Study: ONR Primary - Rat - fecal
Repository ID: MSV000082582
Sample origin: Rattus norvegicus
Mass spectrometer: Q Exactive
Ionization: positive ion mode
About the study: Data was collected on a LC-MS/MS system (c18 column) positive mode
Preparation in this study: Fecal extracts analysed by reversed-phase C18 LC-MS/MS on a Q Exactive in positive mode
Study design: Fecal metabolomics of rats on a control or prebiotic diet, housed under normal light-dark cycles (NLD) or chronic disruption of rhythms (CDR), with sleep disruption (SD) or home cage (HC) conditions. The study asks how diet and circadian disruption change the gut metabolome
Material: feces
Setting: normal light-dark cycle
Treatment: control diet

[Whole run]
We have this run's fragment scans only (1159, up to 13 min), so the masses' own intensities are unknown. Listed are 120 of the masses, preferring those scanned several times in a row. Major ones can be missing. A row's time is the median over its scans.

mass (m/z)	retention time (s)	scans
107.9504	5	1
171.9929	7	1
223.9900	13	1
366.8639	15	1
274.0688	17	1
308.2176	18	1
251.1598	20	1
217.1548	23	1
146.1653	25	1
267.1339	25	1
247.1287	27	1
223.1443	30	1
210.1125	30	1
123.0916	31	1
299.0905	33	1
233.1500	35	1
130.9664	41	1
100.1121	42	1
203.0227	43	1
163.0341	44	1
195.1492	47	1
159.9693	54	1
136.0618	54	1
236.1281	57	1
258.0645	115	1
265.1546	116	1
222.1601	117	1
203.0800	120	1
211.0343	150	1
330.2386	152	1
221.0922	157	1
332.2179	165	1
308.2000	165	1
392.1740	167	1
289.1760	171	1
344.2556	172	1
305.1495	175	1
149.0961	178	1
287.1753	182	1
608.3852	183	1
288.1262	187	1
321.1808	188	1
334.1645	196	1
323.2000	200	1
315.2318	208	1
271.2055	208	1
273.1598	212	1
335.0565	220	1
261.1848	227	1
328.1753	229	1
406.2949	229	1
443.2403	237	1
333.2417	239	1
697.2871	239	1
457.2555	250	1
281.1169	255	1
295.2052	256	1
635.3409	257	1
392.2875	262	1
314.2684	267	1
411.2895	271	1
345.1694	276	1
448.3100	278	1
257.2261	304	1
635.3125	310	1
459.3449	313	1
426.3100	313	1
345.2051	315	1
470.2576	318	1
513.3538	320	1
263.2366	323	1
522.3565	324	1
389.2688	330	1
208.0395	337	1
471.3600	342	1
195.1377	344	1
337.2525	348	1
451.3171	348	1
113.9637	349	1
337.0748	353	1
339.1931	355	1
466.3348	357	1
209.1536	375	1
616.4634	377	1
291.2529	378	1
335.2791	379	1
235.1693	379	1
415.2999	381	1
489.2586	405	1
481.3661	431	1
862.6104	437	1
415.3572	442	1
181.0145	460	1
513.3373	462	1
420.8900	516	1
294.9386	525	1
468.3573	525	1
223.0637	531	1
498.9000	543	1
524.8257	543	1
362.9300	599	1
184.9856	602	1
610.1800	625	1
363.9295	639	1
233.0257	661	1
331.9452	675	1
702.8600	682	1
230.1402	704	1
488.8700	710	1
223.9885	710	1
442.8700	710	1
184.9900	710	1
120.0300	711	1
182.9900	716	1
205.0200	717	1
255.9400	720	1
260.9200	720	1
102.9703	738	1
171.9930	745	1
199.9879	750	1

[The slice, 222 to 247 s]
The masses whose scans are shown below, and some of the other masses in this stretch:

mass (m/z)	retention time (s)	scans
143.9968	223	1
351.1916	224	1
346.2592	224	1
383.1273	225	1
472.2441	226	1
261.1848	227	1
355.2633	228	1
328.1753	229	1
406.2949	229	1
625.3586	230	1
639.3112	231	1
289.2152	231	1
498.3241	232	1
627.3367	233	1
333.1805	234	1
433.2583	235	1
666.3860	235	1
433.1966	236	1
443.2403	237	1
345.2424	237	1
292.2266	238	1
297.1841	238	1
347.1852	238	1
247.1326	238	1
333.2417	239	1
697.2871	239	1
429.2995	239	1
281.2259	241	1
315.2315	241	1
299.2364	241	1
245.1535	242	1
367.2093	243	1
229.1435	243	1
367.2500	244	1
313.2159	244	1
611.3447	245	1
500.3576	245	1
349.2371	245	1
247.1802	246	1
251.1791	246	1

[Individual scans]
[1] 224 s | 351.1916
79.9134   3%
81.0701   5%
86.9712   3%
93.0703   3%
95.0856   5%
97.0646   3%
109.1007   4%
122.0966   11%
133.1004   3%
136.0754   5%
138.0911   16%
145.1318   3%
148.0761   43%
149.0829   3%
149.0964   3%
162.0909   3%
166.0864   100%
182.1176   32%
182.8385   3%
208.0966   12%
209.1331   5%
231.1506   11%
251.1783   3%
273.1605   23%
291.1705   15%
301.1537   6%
Tentative composition C18H27N2O5+.
Peak formulas, by exact mass: m/z 301.1537 C17H21N2O3+ | m/z 291.1705 C16H23N2O3+ | m/z 273.1605 C16H21N2O2+ | m/z 209.1331 C16H17+ | m/z 208.0966 C11H14NO3+ | m/z 182.1176 C10H16NO2+ | m/z 166.0864 C9H12NO2+ | m/z 148.0761 C9H10NO+ | m/z 138.0911 C8H12NO+ | m/z 136.0754 C8H10NO+ | m/z 122.0966 C8H12N+ | m/z 95.0856 C7H11+ | m/z 81.0701 C6H9+

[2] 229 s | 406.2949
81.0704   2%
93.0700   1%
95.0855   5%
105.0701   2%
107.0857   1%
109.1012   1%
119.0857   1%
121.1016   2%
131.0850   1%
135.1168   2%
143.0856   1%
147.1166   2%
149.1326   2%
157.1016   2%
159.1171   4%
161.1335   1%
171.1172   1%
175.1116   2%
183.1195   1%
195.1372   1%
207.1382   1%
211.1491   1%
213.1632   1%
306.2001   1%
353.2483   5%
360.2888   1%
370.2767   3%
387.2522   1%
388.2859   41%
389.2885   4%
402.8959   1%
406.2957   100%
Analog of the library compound (COC(=O)CCC(C)C1CCC2C3CC(=O)C4CC(O)CCC4(C)C3CCC12C); mass difference +0.9952, +N -CH. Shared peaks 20, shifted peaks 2. Ion C24H40NO4+, neutral C24H39NO4. The link is tentative.
Peak formulas, by exact mass: m/z 406.2957 precursor | m/z 388.2859 C24H38NO3+ | m/z 213.1632 C16H21+ | m/z 207.1382 C13H19O2+ | m/z 175.1116 C12H15O+ | m/z 171.1172 C13H15+ | m/z 161.1335 C12H17+ | m/z 159.1171 C12H15+ | m/z 157.1016 C12H13+ | m/z 149.1326 C11H17+ | m/z 147.1166 C11H15+ | m/z 143.0856 C11H11+ | m/z 135.1168 C10H15+ | m/z 131.0850 C10H11+ | m/z 121.1016 C9H13+ | m/z 119.0857 C9H11+ | m/z 109.1012 C8H13+ | m/z 107.0857 C8H11+ | m/z 105.0701 C8H9+ | m/z 95.0855 C7H11+ | m/z 93.0700 C7H9+ | m/z 81.0704 C6H9+

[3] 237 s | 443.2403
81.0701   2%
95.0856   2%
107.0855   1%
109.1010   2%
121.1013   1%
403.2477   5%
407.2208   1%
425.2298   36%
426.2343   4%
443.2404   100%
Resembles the [M+Na]+ spectrum of 9-hydroxy-7-(2-hydroxypropan-2-yl)-1,4a-dimethyl-2,3,4,9,10,10a-hexahydrophenanthrene-1-carboxylic acid (CC(C)(O)c1ccc2c(c1)C(O)CC1C(C)(C(=O)O)CCCC21C, m/z 355.1880); the precursor differs by +C4H8O2. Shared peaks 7, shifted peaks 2. Formula C24H36O6, [M+Na]+. The scaffold is a hypothesis.
Peak formulas, by exact mass: m/z 443.2404 precursor | m/z 425.2298 C24H34NaO5+ | m/z 121.1013 C9H13+ | m/z 109.1010 C8H13+ | m/z 107.0855 C8H11+ | m/z 95.0856 C7H11+ | m/z 81.0701 C6H9+

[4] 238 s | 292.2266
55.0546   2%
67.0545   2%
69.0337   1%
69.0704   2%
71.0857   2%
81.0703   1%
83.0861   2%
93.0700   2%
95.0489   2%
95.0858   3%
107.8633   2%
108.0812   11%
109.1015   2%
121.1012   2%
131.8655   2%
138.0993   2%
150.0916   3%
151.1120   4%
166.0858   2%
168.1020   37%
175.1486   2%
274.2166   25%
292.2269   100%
Ion formula C18H30NO2+; adduct and structure open.
Peak formulas, by exact mass: m/z 292.2269 precursor | m/z 274.2166 C18H28NO+ | m/z 175.1486 C13H19+ | m/z 168.1020 C9H14NO2+ | m/z 166.0858 C9H12NO2+ | m/z 151.1120 C10H15O+ | m/z 150.0916 C9H12NO+ | m/z 121.1012 C9H13+ | m/z 109.1015 C8H13+ | m/z 108.0812 C7H10N+ | m/z 95.0858 C7H11+ | m/z 95.0489 C6H7O+ | m/z 93.0700 C7H9+ | m/z 83.0861 C6H11+ | m/z 81.0703 C6H9+ | m/z 71.0857 C5H11+ | m/z 69.0704 C5H9+ | m/z 67.0545 C5H7+ | m/z 55.0546 C4H7+

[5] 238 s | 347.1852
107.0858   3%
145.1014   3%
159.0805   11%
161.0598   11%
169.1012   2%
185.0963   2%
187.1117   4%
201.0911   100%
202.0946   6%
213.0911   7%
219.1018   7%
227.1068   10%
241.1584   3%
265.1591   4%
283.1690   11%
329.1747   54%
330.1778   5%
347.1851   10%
Ion formula C20H27O5+; adduct and structure open. Likely class: Prenol lipids.
Peak formulas, by exact mass: m/z 347.1851 precursor | m/z 329.1747 C20H25O4+ | m/z 283.1690 C19H23O2+ | m/z 265.1591 C19H21O+ | m/z 227.1068 C15H15O2+ | m/z 219.1018 C13H15O3+ | m/z 213.0911 C14H13O2+ | m/z 201.0911 C13H13O2+ | m/z 161.0598 C10H9O2+ | m/z 159.0805 C11H11O+

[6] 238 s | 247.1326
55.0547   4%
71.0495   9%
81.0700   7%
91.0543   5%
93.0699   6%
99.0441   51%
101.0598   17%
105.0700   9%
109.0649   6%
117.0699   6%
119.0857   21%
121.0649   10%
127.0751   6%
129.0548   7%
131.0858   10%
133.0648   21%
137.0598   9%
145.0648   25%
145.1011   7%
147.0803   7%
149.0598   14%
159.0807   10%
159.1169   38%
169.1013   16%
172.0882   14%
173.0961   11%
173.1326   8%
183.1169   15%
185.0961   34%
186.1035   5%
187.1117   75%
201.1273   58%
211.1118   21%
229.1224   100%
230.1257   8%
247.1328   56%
Ion formula C15H19O3+; adduct and structure open.
Peak formulas, by exact mass: m/z 247.1328 precursor | m/z 229.1224 C15H17O2+ | m/z 211.1118 C15H15O+ | m/z 201.1273 C14H17O+ | m/z 187.1117 C13H15O+ | m/z 185.0961 C13H13O+ | m/z 183.1169 C14H15+ | m/z 173.1326 C13H17+ | m/z 173.0961 C12H13O+ | m/z 172.0882 C12H12O+• | m/z 169.1013 C13H13+ | m/z 159.1169 C12H15+ | m/z 159.0807 C11H11O+ | m/z 149.0598 C9H9O2+ | m/z 147.0803 C10H11O+ | m/z 145.1011 C11H13+ | m/z 145.0648 C10H9O+ | m/z 137.0598 C8H9O2+ | m/z 133.0648 C9H9O+ | m/z 131.0858 C10H11+ | m/z 129.0548 C6H9O3+ | m/z 127.0751 C7H11O2+ | m/z 121.0649 C8H9O+ | m/z 119.0857 C9H11+ | m/z 117.0699 C9H9+ | m/z 109.0649 C7H9O+ | m/z 105.0700 C8H9+ | m/z 101.0598 C5H9O2+ | m/z 99.0441 C5H7O2+ | m/z 93.0699 C7H9+ | m/z 91.0543 C7H7+ | m/z 81.0700 C6H9+ | m/z 71.0495 C4H7O+ | m/z 55.0547 C4H7+

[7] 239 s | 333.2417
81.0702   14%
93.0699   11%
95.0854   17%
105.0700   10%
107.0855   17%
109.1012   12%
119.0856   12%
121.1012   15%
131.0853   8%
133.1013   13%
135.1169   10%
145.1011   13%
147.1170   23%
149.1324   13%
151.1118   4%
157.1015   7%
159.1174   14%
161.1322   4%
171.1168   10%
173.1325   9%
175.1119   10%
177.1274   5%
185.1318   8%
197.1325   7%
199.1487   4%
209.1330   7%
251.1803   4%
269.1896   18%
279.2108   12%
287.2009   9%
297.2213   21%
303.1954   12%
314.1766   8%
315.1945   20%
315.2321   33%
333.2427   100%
Likely formula C21H32O3 ([M+H]+, ion C21H33O3+). Likely class: Steroids and steroid derivatives.
Peak formulas, by exact mass: m/z 333.2427 precursor | m/z 315.2321 C21H31O2+ | m/z 303.1954 C19H27O3+ | m/z 297.2213 C21H29O+ | m/z 287.2009 C19H27O2+ | m/z 279.2108 C21H27+ | m/z 269.1896 C19H25O+ | m/z 251.1803 C19H23+ | m/z 199.1487 C15H19+ | m/z 185.1318 C14H17+ | m/z 177.1274 C12H17O+ | m/z 175.1119 C12H15O+ | m/z 173.1325 C13H17+ | m/z 171.1168 C13H15+ | m/z 161.1322 C12H17+ | m/z 159.1174 C12H15+ | m/z 157.1015 C12H13+ | m/z 151.1118 C10H15O+ | m/z 149.1324 C11H17+ | m/z 147.1170 C11H15+ | m/z 145.1011 C11H13+ | m/z 135.1169 C10H15+ | m/z 133.1013 C10H13+ | m/z 131.0853 C10H11+ | m/z 121.1012 C9H13+ | m/z 119.0856 C9H11+ | m/z 109.1012 C8H13+ | m/z 107.0855 C8H11+ | m/z 105.0700 C8H9+ | m/z 95.0854 C7H11+ | m/z 93.0699 C7H9+ | m/z 81.0702 C6H9+

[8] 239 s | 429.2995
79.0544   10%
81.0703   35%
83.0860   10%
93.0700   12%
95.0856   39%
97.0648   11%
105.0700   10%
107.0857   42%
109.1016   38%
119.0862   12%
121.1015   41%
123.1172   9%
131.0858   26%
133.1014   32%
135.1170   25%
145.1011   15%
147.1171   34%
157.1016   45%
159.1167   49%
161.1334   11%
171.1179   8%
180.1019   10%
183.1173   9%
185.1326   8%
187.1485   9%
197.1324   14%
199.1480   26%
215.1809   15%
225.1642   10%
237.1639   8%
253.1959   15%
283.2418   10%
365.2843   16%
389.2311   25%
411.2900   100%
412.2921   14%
Ion formula C27H41O4+; adduct and structure open.
Peak formulas, by exact mass: m/z 411.2900 C27H39O3+ | m/z 365.2843 C26H37O+ | m/z 283.2418 C21H31+ | m/z 253.1959 C19H25+ | m/z 237.1639 C18H21+ | m/z 225.1642 C17H21+ | m/z 199.1480 C15H19+ | m/z 197.1324 C15H17+ | m/z 187.1485 C14H19+ | m/z 185.1326 C14H17+ | m/z 183.1173 C14H15+ | m/z 171.1179 C13H15+ | m/z 161.1334 C12H17+ | m/z 159.1167 C12H15+ | m/z 157.1016 C12H13+ | m/z 147.1171 C11H15+ | m/z 145.1011 C11H13+ | m/z 135.1170 C10H15+ | m/z 133.1014 C10H13+ | m/z 131.0858 C10H11+ | m/z 123.1172 C9H15+ | m/z 121.1015 C9H13+ | m/z 119.0862 C9H11+ | m/z 109.1016 C8H13+ | m/z 107.0857 C8H11+ | m/z 105.0700 C8H9+ | m/z 97.0648 C6H9O+ | m/z 95.0856 C7H11+ | m/z 93.0700 C7H9+ | m/z 83.0860 C6H11+ | m/z 81.0703 C6H9+ | m/z 79.0544 C6H7+

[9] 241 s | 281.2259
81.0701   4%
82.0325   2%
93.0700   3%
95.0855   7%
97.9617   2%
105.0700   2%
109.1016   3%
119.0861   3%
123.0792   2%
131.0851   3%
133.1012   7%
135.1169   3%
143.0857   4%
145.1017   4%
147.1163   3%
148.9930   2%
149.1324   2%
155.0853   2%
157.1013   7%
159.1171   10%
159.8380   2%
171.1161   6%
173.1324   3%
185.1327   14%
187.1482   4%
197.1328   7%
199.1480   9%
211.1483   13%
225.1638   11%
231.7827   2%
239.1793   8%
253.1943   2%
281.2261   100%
Ion formula C21H29+; adduct and structure open.
Peak formulas, by exact mass: m/z 281.2261 precursor | m/z 253.1943 C19H25+ | m/z 239.1793 C18H23+ | m/z 225.1638 C17H21+ | m/z 211.1483 C16H19+ | m/z 199.1480 C15H19+ | m/z 197.1328 C15H17+ | m/z 187.1482 C14H19+ | m/z 185.1327 C14H17+ | m/z 173.1324 C13H17+ | m/z 171.1161 C13H15+ | m/z 159.1171 C12H15+ | m/z 157.1013 C12H13+ | m/z 155.0853 C12H11+ | m/z 149.1324 C11H17+ | m/z 147.1163 C11H15+ | m/z 145.1017 C11H13+ | m/z 143.0857 C11H11+ | m/z 135.1169 C10H15+ | m/z 133.1012 C10H13+ | m/z 131.0851 C10H11+ | m/z 119.0861 C9H11+ | m/z 109.1016 C8H13+ | m/z 105.0700 C8H9+ | m/z 95.0855 C7H11+ | m/z 93.0700 C7H9+ | m/z 81.0701 C6H9+

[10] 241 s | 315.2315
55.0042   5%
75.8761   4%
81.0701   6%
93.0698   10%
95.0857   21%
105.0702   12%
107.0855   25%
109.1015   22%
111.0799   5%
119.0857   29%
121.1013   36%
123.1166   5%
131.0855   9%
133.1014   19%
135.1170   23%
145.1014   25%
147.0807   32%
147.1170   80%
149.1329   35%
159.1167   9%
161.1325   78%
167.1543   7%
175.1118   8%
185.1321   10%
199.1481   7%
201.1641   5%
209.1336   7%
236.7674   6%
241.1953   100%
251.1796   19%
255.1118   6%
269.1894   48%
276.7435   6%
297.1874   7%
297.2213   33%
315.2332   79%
Comes out with scan 7, and together they fit one molecule, C21H32O3, as [M+H]+ there and [M+H-H2O]+ here. The ion is then C21H31O2+.
Peak formulas, by exact mass: m/z 315.2332 precursor | m/z 297.2213 C21H29O+ | m/z 269.1894 C19H25O+ | m/z 251.1796 C19H23+ | m/z 241.1953 C18H25+ | m/z 201.1641 C15H21+ | m/z 199.1481 C15H19+ | m/z 185.1321 C14H17+ | m/z 175.1118 C12H15O+ | m/z 161.1325 C12H17+ | m/z 159.1167 C12H15+ | m/z 149.1329 C11H17+ | m/z 147.1170 C11H15+ | m/z 147.0807 C10H11O+ | m/z 145.1014 C11H13+ | m/z 135.1170 C10H15+ | m/z 133.1014 C10H13+ | m/z 131.0855 C10H11+ | m/z 123.1166 C9H15+ | m/z 121.1013 C9H13+ | m/z 119.0857 C9H11+ | m/z 111.0799 C7H11O+ | m/z 109.1015 C8H13+ | m/z 107.0855 C8H11+ | m/z 105.0702 C8H9+ | m/z 95.0857 C7H11+ | m/z 93.0698 C7H9+ | m/z 81.0701 C6H9+

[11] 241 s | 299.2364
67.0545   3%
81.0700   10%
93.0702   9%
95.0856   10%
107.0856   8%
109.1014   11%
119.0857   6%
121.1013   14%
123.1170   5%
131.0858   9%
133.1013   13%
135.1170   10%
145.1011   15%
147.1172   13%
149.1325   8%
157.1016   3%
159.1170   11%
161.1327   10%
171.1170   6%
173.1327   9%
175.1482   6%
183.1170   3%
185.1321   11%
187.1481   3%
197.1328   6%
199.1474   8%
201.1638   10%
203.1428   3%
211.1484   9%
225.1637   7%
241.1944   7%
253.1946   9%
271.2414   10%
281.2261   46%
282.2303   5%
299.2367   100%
Ion formula C21H31O+; adduct and structure open. Likely class: Steroids and steroid derivatives.
Peak formulas, by exact mass: m/z 299.2367 precursor | m/z 281.2261 C21H29+ | m/z 271.2414 C20H31+ | m/z 253.1946 C19H25+ | m/z 241.1944 C18H25+ | m/z 225.1637 C17H21+ | m/z 211.1484 C16H19+ | m/z 203.1428 C14H19O+ | m/z 201.1638 C15H21+ | m/z 199.1474 C15H19+ | m/z 197.1328 C15H17+ | m/z 187.1481 C14H19+ | m/z 185.1321 C14H17+ | m/z 183.1170 C14H15+ | m/z 175.1482 C13H19+ | m/z 173.1327 C13H17+ | m/z 171.1170 C13H15+ | m/z 161.1327 C12H17+ | m/z 159.1170 C12H15+ | m/z 157.1016 C12H13+ | m/z 149.1325 C11H17+ | m/z 147.1172 C11H15+ | m/z 145.1011 C11H13+ | m/z 135.1170 C10H15+ | m/z 133.1013 C10H13+ | m/z 131.0858 C10H11+ | m/z 123.1170 C9H15+ | m/z 121.1013 C9H13+ | m/z 119.0857 C9H11+ | m/z 109.1014 C8H13+ | m/z 107.0856 C8H11+ | m/z 95.0856 C7H11+ | m/z 93.0702 C7H9+ | m/z 81.0700 C6H9+ | m/z 67.0545 C5H7+
Chance of each structure for C21H32O2 [M+H-H2O]+: 25% 5beta-pregnan-3,20-dione, CC(=O)C1CCC2C3CCC4CC(=O)CCC4(C)C3CCC12C | 4% C=C1CCC2C3CCC4CC(C)(O)CCC4(C=O)C3CCC12C | 71% none of these

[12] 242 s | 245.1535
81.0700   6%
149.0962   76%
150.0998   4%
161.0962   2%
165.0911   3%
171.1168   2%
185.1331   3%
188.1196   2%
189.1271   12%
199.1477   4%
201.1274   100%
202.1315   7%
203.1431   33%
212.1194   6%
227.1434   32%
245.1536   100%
Ion formula C16H21O2+; adduct and structure open. Likely class: Benzopyrans.
Peak formulas, by exact mass: m/z 245.1536 precursor | m/z 227.1434 C16H19O+ | m/z 203.1431 C14H19O+ | m/z 201.1274 C14H17O+ | m/z 199.1477 C15H19+ | m/z 189.1271 C13H17O+ | m/z 149.0962 C10H13O+ | m/z 81.0700 C6H9+

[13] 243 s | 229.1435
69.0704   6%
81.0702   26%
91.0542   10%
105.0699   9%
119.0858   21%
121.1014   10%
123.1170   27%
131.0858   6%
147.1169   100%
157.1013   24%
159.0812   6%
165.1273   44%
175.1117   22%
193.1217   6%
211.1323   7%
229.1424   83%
[M+H]+ of C12H20O4. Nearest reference: FA 12:2;O2; the fit is partial. Only the carbons, unsaturation and extra oxygens of the chain are known. Class: fatty acid.
Peak formulas, by exact mass: m/z 229.1424 precursor | m/z 193.1217 C12H17O2+ | m/z 175.1117 C12H15O+ | m/z 165.1273 C11H17O+ | m/z 157.1013 C12H13+ | m/z 147.1169 C11H15+ | m/z 123.1170 C9H15+ | m/z 121.1014 C9H13+ | m/z 119.0858 C9H11+ | m/z 105.0699 C8H9+ | m/z 91.0542 C7H7+ | m/z 81.0702 C6H9+ | m/z 69.0704 C5H9+

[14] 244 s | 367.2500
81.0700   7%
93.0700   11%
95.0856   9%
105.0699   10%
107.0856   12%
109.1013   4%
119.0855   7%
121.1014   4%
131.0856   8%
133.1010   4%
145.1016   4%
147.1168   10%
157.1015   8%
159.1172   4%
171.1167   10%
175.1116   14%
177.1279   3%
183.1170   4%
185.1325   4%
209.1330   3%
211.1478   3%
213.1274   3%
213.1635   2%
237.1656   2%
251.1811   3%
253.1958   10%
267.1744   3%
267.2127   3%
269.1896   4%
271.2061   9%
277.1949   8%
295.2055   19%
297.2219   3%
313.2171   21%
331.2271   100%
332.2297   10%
Likely formula C21H34O5 ([M+H]+, ion C21H35O5+). Likely class: Steroids and steroid derivatives.
Peak formulas, by exact mass: m/z 331.2271 C21H31O3+ | m/z 313.2171 C21H29O2+ | m/z 295.2055 C21H27O+ | m/z 277.1949 C21H25+ | m/z 271.2061 C19H27O+ | m/z 269.1896 C19H25O+ | m/z 253.1958 C19H25+ | m/z 175.1116 C12H15O+ | m/z 171.1167 C13H15+ | m/z 159.1172 C12H15+ | m/z 157.1015 C12H13+ | m/z 147.1168 C11H15+ | m/z 145.1016 C11H13+ | m/z 133.1010 C10H13+ | m/z 131.0856 C10H11+ | m/z 121.1014 C9H13+ | m/z 119.0855 C9H11+ | m/z 109.1013 C8H13+ | m/z 107.0856 C8H11+ | m/z 105.0699 C8H9+ | m/z 95.0856 C7H11+ | m/z 93.0700 C7H9+ | m/z 81.0700 C6H9+
Chance of each structure for C21H34O5 [M+H]+: 25% Cortolone, CC12CCC(O)CC1CCC1C2C(=O)CC2(C)C1CCC2(O)C(O)CO | 3% CC12CC(=O)C3C(CCC4C(O)C(O)CCC43C)C1CCC2C(O)CO (in silico) | 72% none of these

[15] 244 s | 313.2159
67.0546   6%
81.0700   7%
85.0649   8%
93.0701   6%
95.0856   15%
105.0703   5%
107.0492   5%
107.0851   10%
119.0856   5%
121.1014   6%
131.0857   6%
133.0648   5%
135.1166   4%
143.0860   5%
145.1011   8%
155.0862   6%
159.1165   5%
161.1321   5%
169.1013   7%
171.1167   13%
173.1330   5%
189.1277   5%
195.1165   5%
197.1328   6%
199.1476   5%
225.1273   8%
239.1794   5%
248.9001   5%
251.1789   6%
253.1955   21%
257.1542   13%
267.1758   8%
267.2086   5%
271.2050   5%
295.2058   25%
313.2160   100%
Ion formula C21H29O2+; adduct and structure open.
Peak formulas, by exact mass: m/z 313.2160 precursor | m/z 295.2058 C21H27O+ | m/z 271.2050 C19H27O+ | m/z 267.1758 C19H23O+ | m/z 257.1542 C17H21O2+ | m/z 253.1955 C19H25+ | m/z 251.1789 C19H23+ | m/z 239.1794 C18H23+ | m/z 225.1273 C16H17O+ | m/z 199.1476 C15H19+ | m/z 197.1328 C15H17+ | m/z 195.1165 C15H15+ | m/z 189.1277 C13H17O+ | m/z 173.1330 C13H17+ | m/z 171.1167 C13H15+ | m/z 169.1013 C13H13+ | m/z 161.1321 C12H17+ | m/z 159.1165 C12H15+ | m/z 155.0862 C12H11+ | m/z 145.1011 C11H13+ | m/z 143.0860 C11H11+ | m/z 135.1166 C10H15+ | m/z 133.0648 C9H9O+ | m/z 131.0857 C10H11+ | m/z 121.1014 C9H13+ | m/z 119.0856 C9H11+ | m/z 107.0851 C8H11+ | m/z 107.0492 C7H7O+ | m/z 105.0703 C8H9+ | m/z 95.0856 C7H11+ | m/z 93.0701 C7H9+ | m/z 85.0649 C5H9O+ | m/z 81.0700 C6H9+ | m/z 67.0546 C5H7+

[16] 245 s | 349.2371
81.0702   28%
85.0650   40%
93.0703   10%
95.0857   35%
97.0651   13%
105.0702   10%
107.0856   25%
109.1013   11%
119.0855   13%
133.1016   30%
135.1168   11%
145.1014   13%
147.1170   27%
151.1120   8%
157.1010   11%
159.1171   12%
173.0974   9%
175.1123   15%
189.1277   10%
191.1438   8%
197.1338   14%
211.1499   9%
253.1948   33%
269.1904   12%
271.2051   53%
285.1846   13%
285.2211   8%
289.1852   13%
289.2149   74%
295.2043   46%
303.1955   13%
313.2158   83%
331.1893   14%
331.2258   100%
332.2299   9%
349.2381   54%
Likely formula C21H32O4 ([M+H]+, ion C21H33O4+). Likely class: Steroids and steroid derivatives.
Peak formulas, by exact mass: m/z 349.2381 precursor | m/z 331.2258 C21H31O3+ | m/z 313.2158 C21H29O2+ | m/z 303.1955 C19H27O3+ | m/z 285.2211 C20H29O+ | m/z 285.1846 C19H25O2+ | m/z 271.2051 C19H27O+ | m/z 269.1904 C19H25O+ | m/z 253.1948 C19H25+ | m/z 191.1438 C13H19O+ | m/z 189.1277 C13H17O+ | m/z 175.1123 C12H15O+ | m/z 159.1171 C12H15+ | m/z 157.1010 C12H13+ | m/z 151.1120 C10H15O+ | m/z 147.1170 C11H15+ | m/z 145.1014 C11H13+ | m/z 135.1168 C10H15+ | m/z 133.1016 C10H13+ | m/z 119.0855 C9H11+ | m/z 109.1013 C8H13+ | m/z 107.0856 C8H11+ | m/z 105.0702 C8H9+ | m/z 97.0651 C6H9O+ | m/z 95.0857 C7H11+ | m/z 93.0703 C7H9+ | m/z 85.0650 C5H9O+ | m/z 81.0702 C6H9+
Chance of each structure for C21H32O4 [M+H]+: 35% CC(=O)C1(O)CCC2C3CCC4CC(O)CCC4(C)C3C(=O)CC21C | 9% CC(=O)C1CCC2C3CCC4CC(O)C(O)CC4(C)C3C(=O)CC12C | 8% Alfadolone, CC12CC(=O)C3C(CCC4CC(O)CCC43C)C1CCC2C(=O)CO | 4% CC(=O)C1CCC2C3CCC4CC(=O)C(O)(O)CC4(C)C3CCC12C | 3% CC(=O)C1CCC2C3CCC4CC5(O)CCC4(C)C3(O5)C(O)CC12C | 41% none of these

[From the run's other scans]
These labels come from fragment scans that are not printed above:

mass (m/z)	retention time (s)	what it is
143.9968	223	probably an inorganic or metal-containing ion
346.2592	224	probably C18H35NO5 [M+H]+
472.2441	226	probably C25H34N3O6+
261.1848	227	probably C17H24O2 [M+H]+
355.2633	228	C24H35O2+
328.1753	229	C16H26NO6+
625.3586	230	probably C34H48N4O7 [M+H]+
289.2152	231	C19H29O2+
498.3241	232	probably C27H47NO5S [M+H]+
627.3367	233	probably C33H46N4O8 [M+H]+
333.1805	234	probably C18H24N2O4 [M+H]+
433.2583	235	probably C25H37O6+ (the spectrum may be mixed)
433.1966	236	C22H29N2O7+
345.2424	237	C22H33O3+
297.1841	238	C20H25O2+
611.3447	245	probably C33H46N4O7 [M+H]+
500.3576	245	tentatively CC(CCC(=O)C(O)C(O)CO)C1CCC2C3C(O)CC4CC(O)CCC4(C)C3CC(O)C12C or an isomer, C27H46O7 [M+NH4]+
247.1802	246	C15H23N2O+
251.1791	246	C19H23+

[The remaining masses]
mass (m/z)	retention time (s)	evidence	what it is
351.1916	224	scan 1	tentatively C18H27N2O5+
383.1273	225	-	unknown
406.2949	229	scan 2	C24H40NO4+
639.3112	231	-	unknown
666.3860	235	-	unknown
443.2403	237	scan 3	probably C24H36O6 [M+Na]+
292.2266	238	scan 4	C18H30NO2+
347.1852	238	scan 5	C20H27O5+
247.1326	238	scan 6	C15H19O3+
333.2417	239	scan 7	probably C21H32O3 [M+H]+
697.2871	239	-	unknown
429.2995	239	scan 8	C27H41O4+
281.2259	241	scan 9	C21H29+
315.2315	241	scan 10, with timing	probably [M+H-H2O]+ of the molecule that gives 333.2417 (C21H32O3)
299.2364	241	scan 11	C21H31O+
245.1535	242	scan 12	C16H21O2+
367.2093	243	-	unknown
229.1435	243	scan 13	tentatively FA 12:2;O2 or an isomer, C12H20O4 [M+H]+
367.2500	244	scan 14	probably C21H34O5 [M+H]+
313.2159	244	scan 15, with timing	probably [M+H-2H2O]+ of the molecule that gives 349.2371 (C21H32O4)
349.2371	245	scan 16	probably C21H32O4 [M+H]+

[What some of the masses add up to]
- At 239 s, 2 masses probably come from one molecule, C21H32O3: 333.2417 [M+H]+ and 315.2315 [M+H-H2O]+.
- At 245 s, 2 masses probably come from one molecule, C21H32O4: 349.2371 [M+H]+ and 313.2159 [M+H-2H2O]+.